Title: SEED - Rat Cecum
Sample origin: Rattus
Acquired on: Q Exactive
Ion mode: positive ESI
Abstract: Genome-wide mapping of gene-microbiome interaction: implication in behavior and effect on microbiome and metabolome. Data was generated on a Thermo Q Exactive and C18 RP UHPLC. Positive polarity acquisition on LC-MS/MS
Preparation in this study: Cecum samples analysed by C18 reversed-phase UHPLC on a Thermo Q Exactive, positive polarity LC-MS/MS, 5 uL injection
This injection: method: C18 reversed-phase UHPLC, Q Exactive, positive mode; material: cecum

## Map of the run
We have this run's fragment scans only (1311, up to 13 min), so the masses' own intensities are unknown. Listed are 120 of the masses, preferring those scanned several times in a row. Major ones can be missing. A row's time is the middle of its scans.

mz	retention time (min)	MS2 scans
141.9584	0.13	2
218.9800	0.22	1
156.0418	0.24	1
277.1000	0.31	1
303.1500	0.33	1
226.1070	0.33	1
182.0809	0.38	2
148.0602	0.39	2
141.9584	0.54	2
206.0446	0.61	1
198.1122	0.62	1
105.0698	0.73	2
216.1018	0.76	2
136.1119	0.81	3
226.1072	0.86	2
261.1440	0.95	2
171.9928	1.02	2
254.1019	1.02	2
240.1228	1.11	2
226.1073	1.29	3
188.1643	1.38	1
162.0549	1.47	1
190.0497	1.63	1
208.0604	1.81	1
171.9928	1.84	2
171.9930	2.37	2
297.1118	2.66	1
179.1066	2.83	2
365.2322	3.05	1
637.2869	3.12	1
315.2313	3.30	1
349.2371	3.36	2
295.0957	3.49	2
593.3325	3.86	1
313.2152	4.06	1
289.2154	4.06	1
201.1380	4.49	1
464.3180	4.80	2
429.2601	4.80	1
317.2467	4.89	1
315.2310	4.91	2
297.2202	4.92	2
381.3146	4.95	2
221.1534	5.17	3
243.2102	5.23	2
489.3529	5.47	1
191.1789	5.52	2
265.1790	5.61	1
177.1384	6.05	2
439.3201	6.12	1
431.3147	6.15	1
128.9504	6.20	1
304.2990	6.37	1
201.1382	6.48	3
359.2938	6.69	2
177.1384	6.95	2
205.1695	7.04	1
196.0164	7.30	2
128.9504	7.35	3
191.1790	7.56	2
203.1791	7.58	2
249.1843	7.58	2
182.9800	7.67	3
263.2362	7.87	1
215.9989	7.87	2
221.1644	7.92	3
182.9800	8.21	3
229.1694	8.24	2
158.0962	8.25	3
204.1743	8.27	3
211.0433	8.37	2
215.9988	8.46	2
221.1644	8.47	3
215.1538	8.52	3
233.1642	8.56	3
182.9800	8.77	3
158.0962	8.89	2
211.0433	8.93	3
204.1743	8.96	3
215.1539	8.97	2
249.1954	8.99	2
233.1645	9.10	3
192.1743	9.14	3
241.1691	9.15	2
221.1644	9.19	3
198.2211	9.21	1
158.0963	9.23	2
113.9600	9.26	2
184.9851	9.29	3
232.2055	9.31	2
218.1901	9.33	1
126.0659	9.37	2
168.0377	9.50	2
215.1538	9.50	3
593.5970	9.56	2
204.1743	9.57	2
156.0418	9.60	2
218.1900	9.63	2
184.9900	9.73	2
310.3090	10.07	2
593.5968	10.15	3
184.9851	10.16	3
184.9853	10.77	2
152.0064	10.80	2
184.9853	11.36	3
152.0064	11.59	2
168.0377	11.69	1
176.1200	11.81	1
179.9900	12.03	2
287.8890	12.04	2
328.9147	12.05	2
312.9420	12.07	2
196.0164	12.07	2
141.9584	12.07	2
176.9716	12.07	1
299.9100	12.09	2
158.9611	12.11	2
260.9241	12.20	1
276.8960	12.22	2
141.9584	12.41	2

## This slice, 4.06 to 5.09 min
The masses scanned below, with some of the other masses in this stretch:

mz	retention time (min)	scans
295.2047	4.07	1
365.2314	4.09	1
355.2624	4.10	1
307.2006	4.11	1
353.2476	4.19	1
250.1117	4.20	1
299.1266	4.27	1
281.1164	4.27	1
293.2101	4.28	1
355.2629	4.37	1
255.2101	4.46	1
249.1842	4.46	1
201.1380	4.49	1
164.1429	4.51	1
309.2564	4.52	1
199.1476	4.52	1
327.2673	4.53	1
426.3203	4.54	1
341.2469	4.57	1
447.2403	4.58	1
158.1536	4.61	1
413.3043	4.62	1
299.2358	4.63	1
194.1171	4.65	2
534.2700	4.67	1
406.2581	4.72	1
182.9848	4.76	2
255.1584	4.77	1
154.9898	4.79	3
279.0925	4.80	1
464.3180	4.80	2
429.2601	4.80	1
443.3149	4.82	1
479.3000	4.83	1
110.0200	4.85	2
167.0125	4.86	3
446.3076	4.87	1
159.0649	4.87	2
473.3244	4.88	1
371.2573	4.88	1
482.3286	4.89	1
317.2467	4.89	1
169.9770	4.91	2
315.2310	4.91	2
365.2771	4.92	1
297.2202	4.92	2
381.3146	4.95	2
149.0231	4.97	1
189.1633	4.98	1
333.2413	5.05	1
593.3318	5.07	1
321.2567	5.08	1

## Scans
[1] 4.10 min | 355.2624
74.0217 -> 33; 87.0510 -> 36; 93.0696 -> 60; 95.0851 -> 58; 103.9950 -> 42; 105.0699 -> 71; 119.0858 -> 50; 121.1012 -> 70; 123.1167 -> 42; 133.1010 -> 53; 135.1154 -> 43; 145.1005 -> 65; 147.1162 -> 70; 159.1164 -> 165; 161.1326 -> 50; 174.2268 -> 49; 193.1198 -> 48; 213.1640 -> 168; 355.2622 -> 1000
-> Ion formula C24H35O2+; adduct and structure open. Confidence 0.97. Class: Steroids and steroid derivatives.
Peaks:
  m/z 93.0696 C7H9+
  m/z 95.0851 C7H11+
  m/z 105.0699 C8H9+
  m/z 119.0858 C9H11+
  m/z 121.1012 C9H13+
  m/z 123.1167 C9H15+
  m/z 133.1010 C10H13+
  m/z 145.1005 C11H13+
  m/z 147.1162 C11H15+
  m/z 159.1164 C12H15+ (C12H20O2 lost)
  m/z 161.1326 C12H17+ (C12H18O2 lost)
  m/z 213.1640 C16H21+ (C8H14O2 lost)
  m/z 355.2622 precursor
Ranked candidates for C24H38O4 [M+H-2H2O]+:
  0.09 CC(CCC(=O)O)C1CCC2C3CC(=O)C4CC(O)CCC4(C)C3CCC12C
  0.08 3beta,7alpha-Dihydroxychol-4-en-24-oic Acid, CC(CCC(=O)O)C1CCC2C3C(O)CC4=CC(O)CCC4(C)C3CCC12C
  0.83 not listed

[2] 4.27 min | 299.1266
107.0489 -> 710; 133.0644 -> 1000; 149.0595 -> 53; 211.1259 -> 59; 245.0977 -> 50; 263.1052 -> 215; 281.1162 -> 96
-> Neutral formula C18H18O4 ([M+H]+); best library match Enterolactone, SMILES O=C1OCC(Cc2cccc(O)c2)C1Cc1cccc(O)c1. Belongs to Furanoid lignans.
Peaks:
  m/z 107.0489 C7H7O+ from *Cc1cccc(O)c1
  m/z 133.0644 C9H9O+ (C9H10O3 lost)
  m/z 149.0595 C9H9O2+ (C9H10O2 lost)
  m/z 263.1052 C18H15O2+ (2 H2O lost)
  m/z 281.1162 C18H17O3+ (H2O lost)

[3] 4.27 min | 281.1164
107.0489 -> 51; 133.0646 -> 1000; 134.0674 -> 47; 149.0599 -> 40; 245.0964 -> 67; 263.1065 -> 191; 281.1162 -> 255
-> Elutes with scan 2, and together they fit one molecule, C18H18O4, as [M+H]+ there and [M+H-H2O]+ here. The ion is then C18H17O3+.
Peaks:
  m/z 107.0489 C7H7O+ (C11H10O2 lost)
  m/z 133.0646 C9H9O+ (C9H8O2 lost)
  m/z 149.0599 C9H9O2+ (C9H8O lost)
  m/z 245.0964 C18H13O+ (2 H2O lost)
  m/z 263.1065 C18H15O2+ (H2O lost)
  m/z 281.1162 precursor

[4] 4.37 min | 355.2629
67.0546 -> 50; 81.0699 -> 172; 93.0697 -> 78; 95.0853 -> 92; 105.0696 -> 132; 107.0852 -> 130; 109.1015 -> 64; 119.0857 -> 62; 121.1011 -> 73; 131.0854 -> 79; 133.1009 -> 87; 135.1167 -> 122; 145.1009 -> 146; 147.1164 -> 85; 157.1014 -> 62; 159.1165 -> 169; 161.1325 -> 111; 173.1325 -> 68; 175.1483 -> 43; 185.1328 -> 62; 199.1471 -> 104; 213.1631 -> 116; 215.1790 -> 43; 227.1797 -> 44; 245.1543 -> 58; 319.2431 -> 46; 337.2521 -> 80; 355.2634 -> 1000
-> Ion formula C24H35O2+; adduct and structure open. Confidence 1.00. Class: Steroids and steroid derivatives.
Peaks:
  m/z 67.0546 C5H7+
  m/z 81.0699 C6H9+
  m/z 93.0697 C7H9+
  m/z 95.0853 C7H11+
  m/z 105.0696 C8H9+
  m/z 107.0852 C8H11+
  m/z 109.1015 C8H13+
  m/z 119.0857 C9H11+
  m/z 121.1011 C9H13+
  m/z 131.0854 C10H11+
  m/z 133.1009 C10H13+
  m/z 135.1167 C10H15+
  m/z 145.1009 C11H13+
  m/z 147.1164 C11H15+
  m/z 157.1014 C12H13+ (C12H22O2 lost)
  m/z 159.1165 C12H15+ (C12H20O2 lost)
  m/z 161.1325 C12H17+ (C12H18O2 lost)
  m/z 173.1325 C13H17+ (C11H18O2 lost)
  m/z 175.1483 C13H19+ (C11H16O2 lost)
  m/z 185.1328 C14H17+ (C10H18O2 lost)
  m/z 199.1471 C15H19+ (C9H16O2 lost)
  m/z 213.1631 C16H21+ (C8H14O2 lost)
  m/z 215.1790 C16H23+ (C8H12O2 lost)
  m/z 227.1797 C17H23+ (C7H12O2 lost)
  m/z 337.2521 C24H33O+ (H2O lost)
  m/z 355.2634 precursor

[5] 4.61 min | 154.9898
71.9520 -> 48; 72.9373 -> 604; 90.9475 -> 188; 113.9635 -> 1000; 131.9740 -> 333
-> Reads as inorganic or metal-containing ion. Confidence 0.80.

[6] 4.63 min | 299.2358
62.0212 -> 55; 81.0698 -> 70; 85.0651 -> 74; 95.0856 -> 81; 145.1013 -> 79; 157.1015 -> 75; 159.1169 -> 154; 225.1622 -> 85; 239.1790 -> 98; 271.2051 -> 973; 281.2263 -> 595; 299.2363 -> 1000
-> Ion formula C21H31O+; adduct and structure open. Confidence 0.92. Class: Steroids and steroid derivatives. A better scan would help confirm this.
Peaks:
  m/z 81.0698 C6H9+
  m/z 85.0651 C5H9O+
  m/z 95.0856 C7H11+
  m/z 145.1013 C11H13+ (C10H18O lost)
  m/z 157.1015 C12H13+ (C9H18O lost)
  m/z 159.1169 C12H15+ (C9H16O lost)
  m/z 239.1790 C18H23+ (C3H8O lost)
  m/z 271.2051 C19H27O+ (C2H4 lost)
  m/z 281.2263 C21H29+ (H2O lost)
  m/z 299.2363 precursor

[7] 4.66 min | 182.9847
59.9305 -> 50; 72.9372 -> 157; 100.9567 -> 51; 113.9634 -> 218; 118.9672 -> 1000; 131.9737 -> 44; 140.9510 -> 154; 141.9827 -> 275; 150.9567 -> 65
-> Reads as inorganic or metal-containing ion. Confidence 0.80.

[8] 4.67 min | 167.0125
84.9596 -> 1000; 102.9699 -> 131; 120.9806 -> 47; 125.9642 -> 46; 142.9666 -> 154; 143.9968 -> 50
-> Reads as inorganic or metal-containing ion. Confidence 0.80.

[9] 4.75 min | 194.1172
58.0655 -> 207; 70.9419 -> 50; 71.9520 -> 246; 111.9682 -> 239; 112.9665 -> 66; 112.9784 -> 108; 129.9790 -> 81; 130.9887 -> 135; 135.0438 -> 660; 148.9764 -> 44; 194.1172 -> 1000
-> Likely formula C11H16NO2 ([M]+, ion C11H16NO2+).

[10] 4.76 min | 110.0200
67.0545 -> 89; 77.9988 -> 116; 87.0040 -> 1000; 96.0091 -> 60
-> Reads as inorganic or metal-containing ion. A better scan would help confirm this. Confidence 0.90.

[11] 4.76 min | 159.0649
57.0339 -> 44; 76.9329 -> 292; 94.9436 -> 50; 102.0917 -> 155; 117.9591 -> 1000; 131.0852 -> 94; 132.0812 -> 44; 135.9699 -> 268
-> Reads as inorganic or metal-containing ion. Confidence 0.80.

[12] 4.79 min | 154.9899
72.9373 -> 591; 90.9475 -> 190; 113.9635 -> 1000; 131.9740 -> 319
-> Reads as inorganic or metal-containing ion. Confidence 0.80.

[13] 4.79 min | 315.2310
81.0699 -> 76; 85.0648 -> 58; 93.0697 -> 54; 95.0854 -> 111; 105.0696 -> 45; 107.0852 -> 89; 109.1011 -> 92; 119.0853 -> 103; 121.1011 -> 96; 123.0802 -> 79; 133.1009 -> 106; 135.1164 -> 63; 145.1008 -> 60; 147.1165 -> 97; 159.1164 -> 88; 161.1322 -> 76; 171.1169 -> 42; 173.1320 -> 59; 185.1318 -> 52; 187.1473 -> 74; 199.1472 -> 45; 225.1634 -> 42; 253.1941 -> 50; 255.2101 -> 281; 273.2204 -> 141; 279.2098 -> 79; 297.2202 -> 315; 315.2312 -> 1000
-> Ion formula C21H31O2+; adduct and structure open. Confidence 1.00. Class: Steroids and steroid derivatives.
Peaks:
  m/z 81.0699 C6H9+
  m/z 85.0648 C5H9O+
  m/z 93.0697 C7H9+
  m/z 95.0854 C7H11+
  m/z 105.0696 C8H9+
  m/z 107.0852 C8H11+
  m/z 109.1011 C8H13+
  m/z 119.0853 C9H11+ (C12H20O2 lost)
  m/z 121.1011 C9H13+ (C12H18O2 lost)
  m/z 123.0802 C8H11O+ (C13H20O lost)
  m/z 133.1009 C10H13+ (C11H18O2 lost)
  m/z 135.1164 C10H15+ (C11H16O2 lost)
  m/z 145.1008 C11H13+ (C10H18O2 lost)
  m/z 147.1165 C11H15+ (C10H16O2 lost)
  m/z 159.1164 C12H15+ (C9H16O2 lost)
  m/z 161.1322 C12H17+ (C9H14O2 lost)
  m/z 171.1169 C13H15+ (C8H16O2 lost)
  m/z 173.1320 C13H17+ (C8H14O2 lost)
  m/z 185.1318 C14H17+ (C7H14O2 lost)
  m/z 187.1473 C14H19+ (C7H12O2 lost)
  m/z 199.1472 C15H19+ (C6H12O2 lost)
  m/z 225.1634 C17H21+ (C4H10O2 lost)
  m/z 253.1941 C19H25+ (C2H6O2 lost)
  m/z 255.2101 C19H27+ (C2H4O2 lost)
  m/z 273.2204 C19H29O+ (C2H2O lost)
  m/z 279.2098 C21H27+ (2 H2O lost)
  m/z 297.2202 C21H29O+ (H2O lost)
  m/z 315.2312 precursor
Ranked candidates:
  0.37 5beta-pregn-11-ene-3,20-dione, CC(=O)C1CCC2C3CCC4CC(=O)CCC4(C)C3C=CC12C as [M+H]+
  0.04 5beta-dihydrodeoxycorticosterone, CC12CCC(=O)CC1CCC1C2CCC2(C)C(C(=O)CO)CCC12 as [M+H-H2O]+
  0.59 not listed

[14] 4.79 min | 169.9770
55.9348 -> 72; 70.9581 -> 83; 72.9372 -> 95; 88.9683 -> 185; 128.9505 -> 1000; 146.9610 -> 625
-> Reads as inorganic or metal-containing ion. Confidence 0.80.

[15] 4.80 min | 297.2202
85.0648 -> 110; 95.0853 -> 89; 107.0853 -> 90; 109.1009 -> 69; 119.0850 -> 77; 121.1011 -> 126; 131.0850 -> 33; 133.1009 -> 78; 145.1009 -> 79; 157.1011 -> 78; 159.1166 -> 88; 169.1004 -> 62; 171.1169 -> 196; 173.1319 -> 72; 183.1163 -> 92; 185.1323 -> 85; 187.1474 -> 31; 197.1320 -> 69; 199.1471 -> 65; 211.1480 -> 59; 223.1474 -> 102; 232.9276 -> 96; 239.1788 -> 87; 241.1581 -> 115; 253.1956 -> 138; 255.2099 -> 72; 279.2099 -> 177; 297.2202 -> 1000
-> Ion formula C21H29O+; adduct and structure open. Confidence 0.96. Class: Steroids and steroid derivatives.
Peaks:
  m/z 85.0648 C5H9O+
  m/z 95.0853 C7H11+
  m/z 107.0853 C8H11+ (C13H18O lost)
  m/z 109.1009 C8H13+ (C13H16O lost)
  m/z 119.0850 C9H11+ (C12H18O lost)
  m/z 121.1011 C9H13+ (C12H16O lost)
  m/z 131.0850 C10H11+ (C11H18O lost)
  m/z 133.1009 C10H13+ (C11H16O lost)
  m/z 145.1009 C11H13+ (C10H16O lost)
  m/z 157.1011 C12H13+ (C9H16O lost)
  m/z 159.1166 C12H15+ (C9H14O lost)
  m/z 169.1004 C13H13+ (C8H16O lost)
  m/z 171.1169 C13H15+ (C8H14O lost)
  m/z 173.1319 C13H17+ (C8H12O lost)
  m/z 183.1163 C14H15+ (C7H14O lost)
  m/z 185.1323 C14H17+ (C7H12O lost)
  m/z 187.1474 C14H19+ (C7H10O lost)
  m/z 197.1320 C15H17+ (C6H12O lost)
  m/z 199.1471 C15H19+ (C6H10O lost)
  m/z 211.1480 C16H19+ (C5H10O lost)
  m/z 223.1474 C17H19+ (C4H10O lost)
  m/z 239.1788 C18H23+ (C3H6O lost)
  m/z 241.1581 C17H21O+ (C4H8 lost)
  m/z 255.2099 C19H27+ (C2H2O lost)
  m/z 279.2099 C21H27+ (H2O lost)
  m/z 297.2202 precursor

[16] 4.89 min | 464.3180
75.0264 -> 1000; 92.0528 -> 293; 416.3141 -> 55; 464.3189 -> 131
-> Likely formula C27H45NO3S ([M+H]+, ion C27H46NO3S+). Confidence 0.93. Class: Steroids and steroid derivatives.
Peaks:
  m/z 75.0264 C3H7S+
  m/z 92.0528 C3H10NS+
  m/z 416.3141 C26H42NO3+ (CH4S lost)
  m/z 464.3189 precursor
Ranked candidates for C27H45NO3S [M+H]+:
  0.15 CSCCNC(=O)CCC(C)C1CCC2C3C(=O)CC4CC(O)CCC4(C)C3CCC12C (in silico)
  0.85 not listed

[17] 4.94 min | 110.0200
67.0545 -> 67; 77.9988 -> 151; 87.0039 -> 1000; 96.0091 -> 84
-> Reads as inorganic or metal-containing ion. A better scan would help confirm this. Confidence 0.90.

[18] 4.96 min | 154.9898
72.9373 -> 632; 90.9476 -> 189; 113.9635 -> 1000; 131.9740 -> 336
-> Reads as inorganic or metal-containing ion. Confidence 0.80.

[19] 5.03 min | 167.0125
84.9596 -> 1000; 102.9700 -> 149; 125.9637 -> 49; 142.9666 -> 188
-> Reads as inorganic or metal-containing ion. Confidence 0.80.

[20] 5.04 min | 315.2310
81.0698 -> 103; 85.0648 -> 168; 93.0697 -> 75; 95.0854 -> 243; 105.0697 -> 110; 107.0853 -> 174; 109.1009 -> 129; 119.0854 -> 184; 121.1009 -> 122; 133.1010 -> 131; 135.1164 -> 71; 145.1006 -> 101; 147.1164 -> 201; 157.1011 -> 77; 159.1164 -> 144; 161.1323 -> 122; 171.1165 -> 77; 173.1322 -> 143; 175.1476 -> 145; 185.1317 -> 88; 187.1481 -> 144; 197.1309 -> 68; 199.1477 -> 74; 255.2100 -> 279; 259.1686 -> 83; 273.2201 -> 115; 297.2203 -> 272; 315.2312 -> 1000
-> Ion formula C21H31O2+; adduct and structure open. Confidence 1.00. Class: Steroids and steroid derivatives.
Peaks:
  m/z 81.0698 C6H9+
  m/z 85.0648 C5H9O+
  m/z 93.0697 C7H9+
  m/z 95.0854 C7H11+
  m/z 105.0697 C8H9+
  m/z 107.0853 C8H11+
  m/z 109.1009 C8H13+
  m/z 119.0854 C9H11+ (C12H20O2 lost)
  m/z 121.1009 C9H13+ (C12H18O2 lost)
  m/z 133.1010 C10H13+ (C11H18O2 lost)
  m/z 135.1164 C10H15+ (C11H16O2 lost)
  m/z 145.1006 C11H13+ (C10H18O2 lost)
  m/z 147.1164 C11H15+ (C10H16O2 lost)
  m/z 157.1011 C12H13+ (C9H18O2 lost)
  m/z 159.1164 C12H15+ (C9H16O2 lost)
  m/z 161.1323 C12H17+ (C9H14O2 lost)
  m/z 171.1165 C13H15+ (C8H16O2 lost)
  m/z 173.1322 C13H17+ (C8H14O2 lost)
  m/z 175.1476 C13H19+ (C8H12O2 lost)
  m/z 185.1317 C14H17+ (C7H14O2 lost)
  m/z 187.1481 C14H19+ (C7H12O2 lost)
  m/z 199.1477 C15H19+ (C6H12O2 lost)
  m/z 255.2100 C19H27+ (C2H4O2 lost)
  m/z 259.1686 C17H23O2+ (C4H8 lost)
  m/z 273.2201 C19H29O+ (C2H2O lost)
  m/z 297.2203 C21H29O+ (H2O lost)
  m/z 315.2312 precursor

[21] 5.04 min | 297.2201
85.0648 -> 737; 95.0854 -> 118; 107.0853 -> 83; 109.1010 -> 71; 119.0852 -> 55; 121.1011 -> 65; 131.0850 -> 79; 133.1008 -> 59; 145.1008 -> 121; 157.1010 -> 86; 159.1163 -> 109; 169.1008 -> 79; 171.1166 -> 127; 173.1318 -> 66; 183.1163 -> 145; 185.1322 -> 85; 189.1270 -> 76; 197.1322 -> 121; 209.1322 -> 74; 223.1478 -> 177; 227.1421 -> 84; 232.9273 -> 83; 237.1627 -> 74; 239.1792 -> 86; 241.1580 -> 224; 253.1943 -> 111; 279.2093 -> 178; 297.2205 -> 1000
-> Ion formula C21H29O+; adduct and structure open. Confidence 0.96. Class: Steroids and steroid derivatives.
Peaks:
  m/z 85.0648 C5H9O+
  m/z 95.0854 C7H11+
  m/z 107.0853 C8H11+ (C13H18O lost)
  m/z 109.1010 C8H13+ (C13H16O lost)
  m/z 119.0852 C9H11+ (C12H18O lost)
  m/z 121.1011 C9H13+ (C12H16O lost)
  m/z 131.0850 C10H11+ (C11H18O lost)
  m/z 133.1008 C10H13+ (C11H16O lost)
  m/z 145.1008 C11H13+ (C10H16O lost)
  m/z 157.1010 C12H13+ (C9H16O lost)
  m/z 159.1163 C12H15+ (C9H14O lost)
  m/z 169.1008 C13H13+ (C8H16O lost)
  m/z 171.1166 C13H15+ (C8H14O lost)
  m/z 173.1318 C13H17+ (C8H12O lost)
  m/z 183.1163 C14H15+ (C7H14O lost)
  m/z 185.1322 C14H17+ (C7H12O lost)
  m/z 189.1270 C13H17O+ (C8H12 lost)
  m/z 197.1322 C15H17+ (C6H12O lost)
  m/z 209.1322 C16H17+ (C5H12O lost)
  m/z 223.1478 C17H19+ (C4H10O lost)
  m/z 227.1421 C16H19O+ (C5H10 lost)
  m/z 237.1627 C18H21+ (C3H8O lost)
  m/z 239.1792 C18H23+ (C3H6O lost)
  m/z 241.1580 C17H21O+ (C4H8 lost)
  m/z 253.1943 C19H25+ (C2H4O lost)
  m/z 279.2093 C21H27+ (H2O lost)
  m/z 297.2205 precursor

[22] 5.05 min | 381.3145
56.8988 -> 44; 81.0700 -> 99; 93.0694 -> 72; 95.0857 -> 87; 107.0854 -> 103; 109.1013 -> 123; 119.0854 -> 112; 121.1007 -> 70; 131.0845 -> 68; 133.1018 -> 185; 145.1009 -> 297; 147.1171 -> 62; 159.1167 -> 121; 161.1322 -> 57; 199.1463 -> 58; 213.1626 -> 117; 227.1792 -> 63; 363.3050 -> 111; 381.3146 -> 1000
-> Ion formula C27H41O+; adduct and structure open. Confidence 1.00. Class: Steroids and steroid derivatives.
Peaks:
  m/z 81.0700 C6H9+
  m/z 93.0694 C7H9+
  m/z 95.0857 C7H11+
  m/z 107.0854 C8H11+
  m/z 109.1013 C8H13+
  m/z 119.0854 C9H11+
  m/z 121.1007 C9H13+
  m/z 131.0845 C10H11+
  m/z 133.1018 C10H13+
  m/z 145.1009 C11H13+
  m/z 147.1171 C11H15+
  m/z 159.1167 C12H15+
  m/z 161.1322 C12H17+
  m/z 213.1626 C16H21+ (C11H20O lost)
  m/z 227.1792 C17H23+ (C10H18O lost)
  m/z 363.3050 C27H39+ (H2O lost)
  m/z 381.3146 precursor

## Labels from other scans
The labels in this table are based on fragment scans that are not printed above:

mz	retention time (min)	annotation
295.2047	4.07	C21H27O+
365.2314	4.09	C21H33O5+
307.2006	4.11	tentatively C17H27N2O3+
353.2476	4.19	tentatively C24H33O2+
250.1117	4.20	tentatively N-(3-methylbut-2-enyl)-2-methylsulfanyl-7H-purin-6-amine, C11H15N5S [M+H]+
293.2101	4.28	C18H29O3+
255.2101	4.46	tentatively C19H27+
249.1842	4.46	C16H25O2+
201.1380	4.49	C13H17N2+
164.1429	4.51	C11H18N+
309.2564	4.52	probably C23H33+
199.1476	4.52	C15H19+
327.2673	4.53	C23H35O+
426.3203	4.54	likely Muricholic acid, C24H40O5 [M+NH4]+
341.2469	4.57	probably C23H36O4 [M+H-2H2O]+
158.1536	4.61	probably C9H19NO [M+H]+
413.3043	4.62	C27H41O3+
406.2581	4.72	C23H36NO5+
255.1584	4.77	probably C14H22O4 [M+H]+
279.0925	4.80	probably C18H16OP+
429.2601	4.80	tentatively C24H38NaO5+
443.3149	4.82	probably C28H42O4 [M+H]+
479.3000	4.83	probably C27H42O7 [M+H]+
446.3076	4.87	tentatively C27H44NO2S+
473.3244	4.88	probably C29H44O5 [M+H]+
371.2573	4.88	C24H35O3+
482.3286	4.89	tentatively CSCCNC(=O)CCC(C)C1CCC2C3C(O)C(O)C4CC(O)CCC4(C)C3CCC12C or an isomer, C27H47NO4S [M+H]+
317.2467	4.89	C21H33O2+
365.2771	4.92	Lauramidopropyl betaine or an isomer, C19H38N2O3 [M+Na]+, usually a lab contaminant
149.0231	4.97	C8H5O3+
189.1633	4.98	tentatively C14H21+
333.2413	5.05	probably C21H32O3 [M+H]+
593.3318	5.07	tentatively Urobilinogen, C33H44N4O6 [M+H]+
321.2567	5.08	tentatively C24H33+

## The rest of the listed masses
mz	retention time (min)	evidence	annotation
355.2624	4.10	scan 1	C24H35O2+
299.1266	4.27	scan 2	putatively Enterolactone, C18H18O4 [M+H]+
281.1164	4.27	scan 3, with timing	probably [M+H-H2O]+ of the molecule that gives 299.1266 (putatively Enterolactone)
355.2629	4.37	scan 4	C24H35O2+
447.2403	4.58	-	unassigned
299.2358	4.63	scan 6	probably C21H31O+
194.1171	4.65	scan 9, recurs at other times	probably C11H16NO2 [M]+ (perhaps background, or a peak's tail)
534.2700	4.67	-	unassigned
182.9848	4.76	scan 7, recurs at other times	probably an inorganic or metal-containing ion (perhaps background, or a peak's tail)
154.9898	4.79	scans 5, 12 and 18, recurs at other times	probably an inorganic or metal-containing ion (perhaps background, or a peak's tail)
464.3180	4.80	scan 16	probably C27H45NO3S [M+H]+
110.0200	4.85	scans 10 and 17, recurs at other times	probably an inorganic or metal-containing ion (perhaps background, or a peak's tail)
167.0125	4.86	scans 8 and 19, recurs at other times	probably an inorganic or metal-containing ion (perhaps background, or a peak's tail)
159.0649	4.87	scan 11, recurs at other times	probably an inorganic or metal-containing ion (perhaps background, or a peak's tail)
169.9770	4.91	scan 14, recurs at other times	probably an inorganic or metal-containing ion (perhaps background, or a peak's tail)
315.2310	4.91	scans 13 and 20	C21H31O2+
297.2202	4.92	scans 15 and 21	C21H29O+
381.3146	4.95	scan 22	C27H41O+

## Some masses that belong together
- At 4.27 min, 2 masses probably come from one molecule, putatively Enterolactone (C18H18O4): 299.1266 [M+H]+ and 281.1164 [M+H-H2O]+.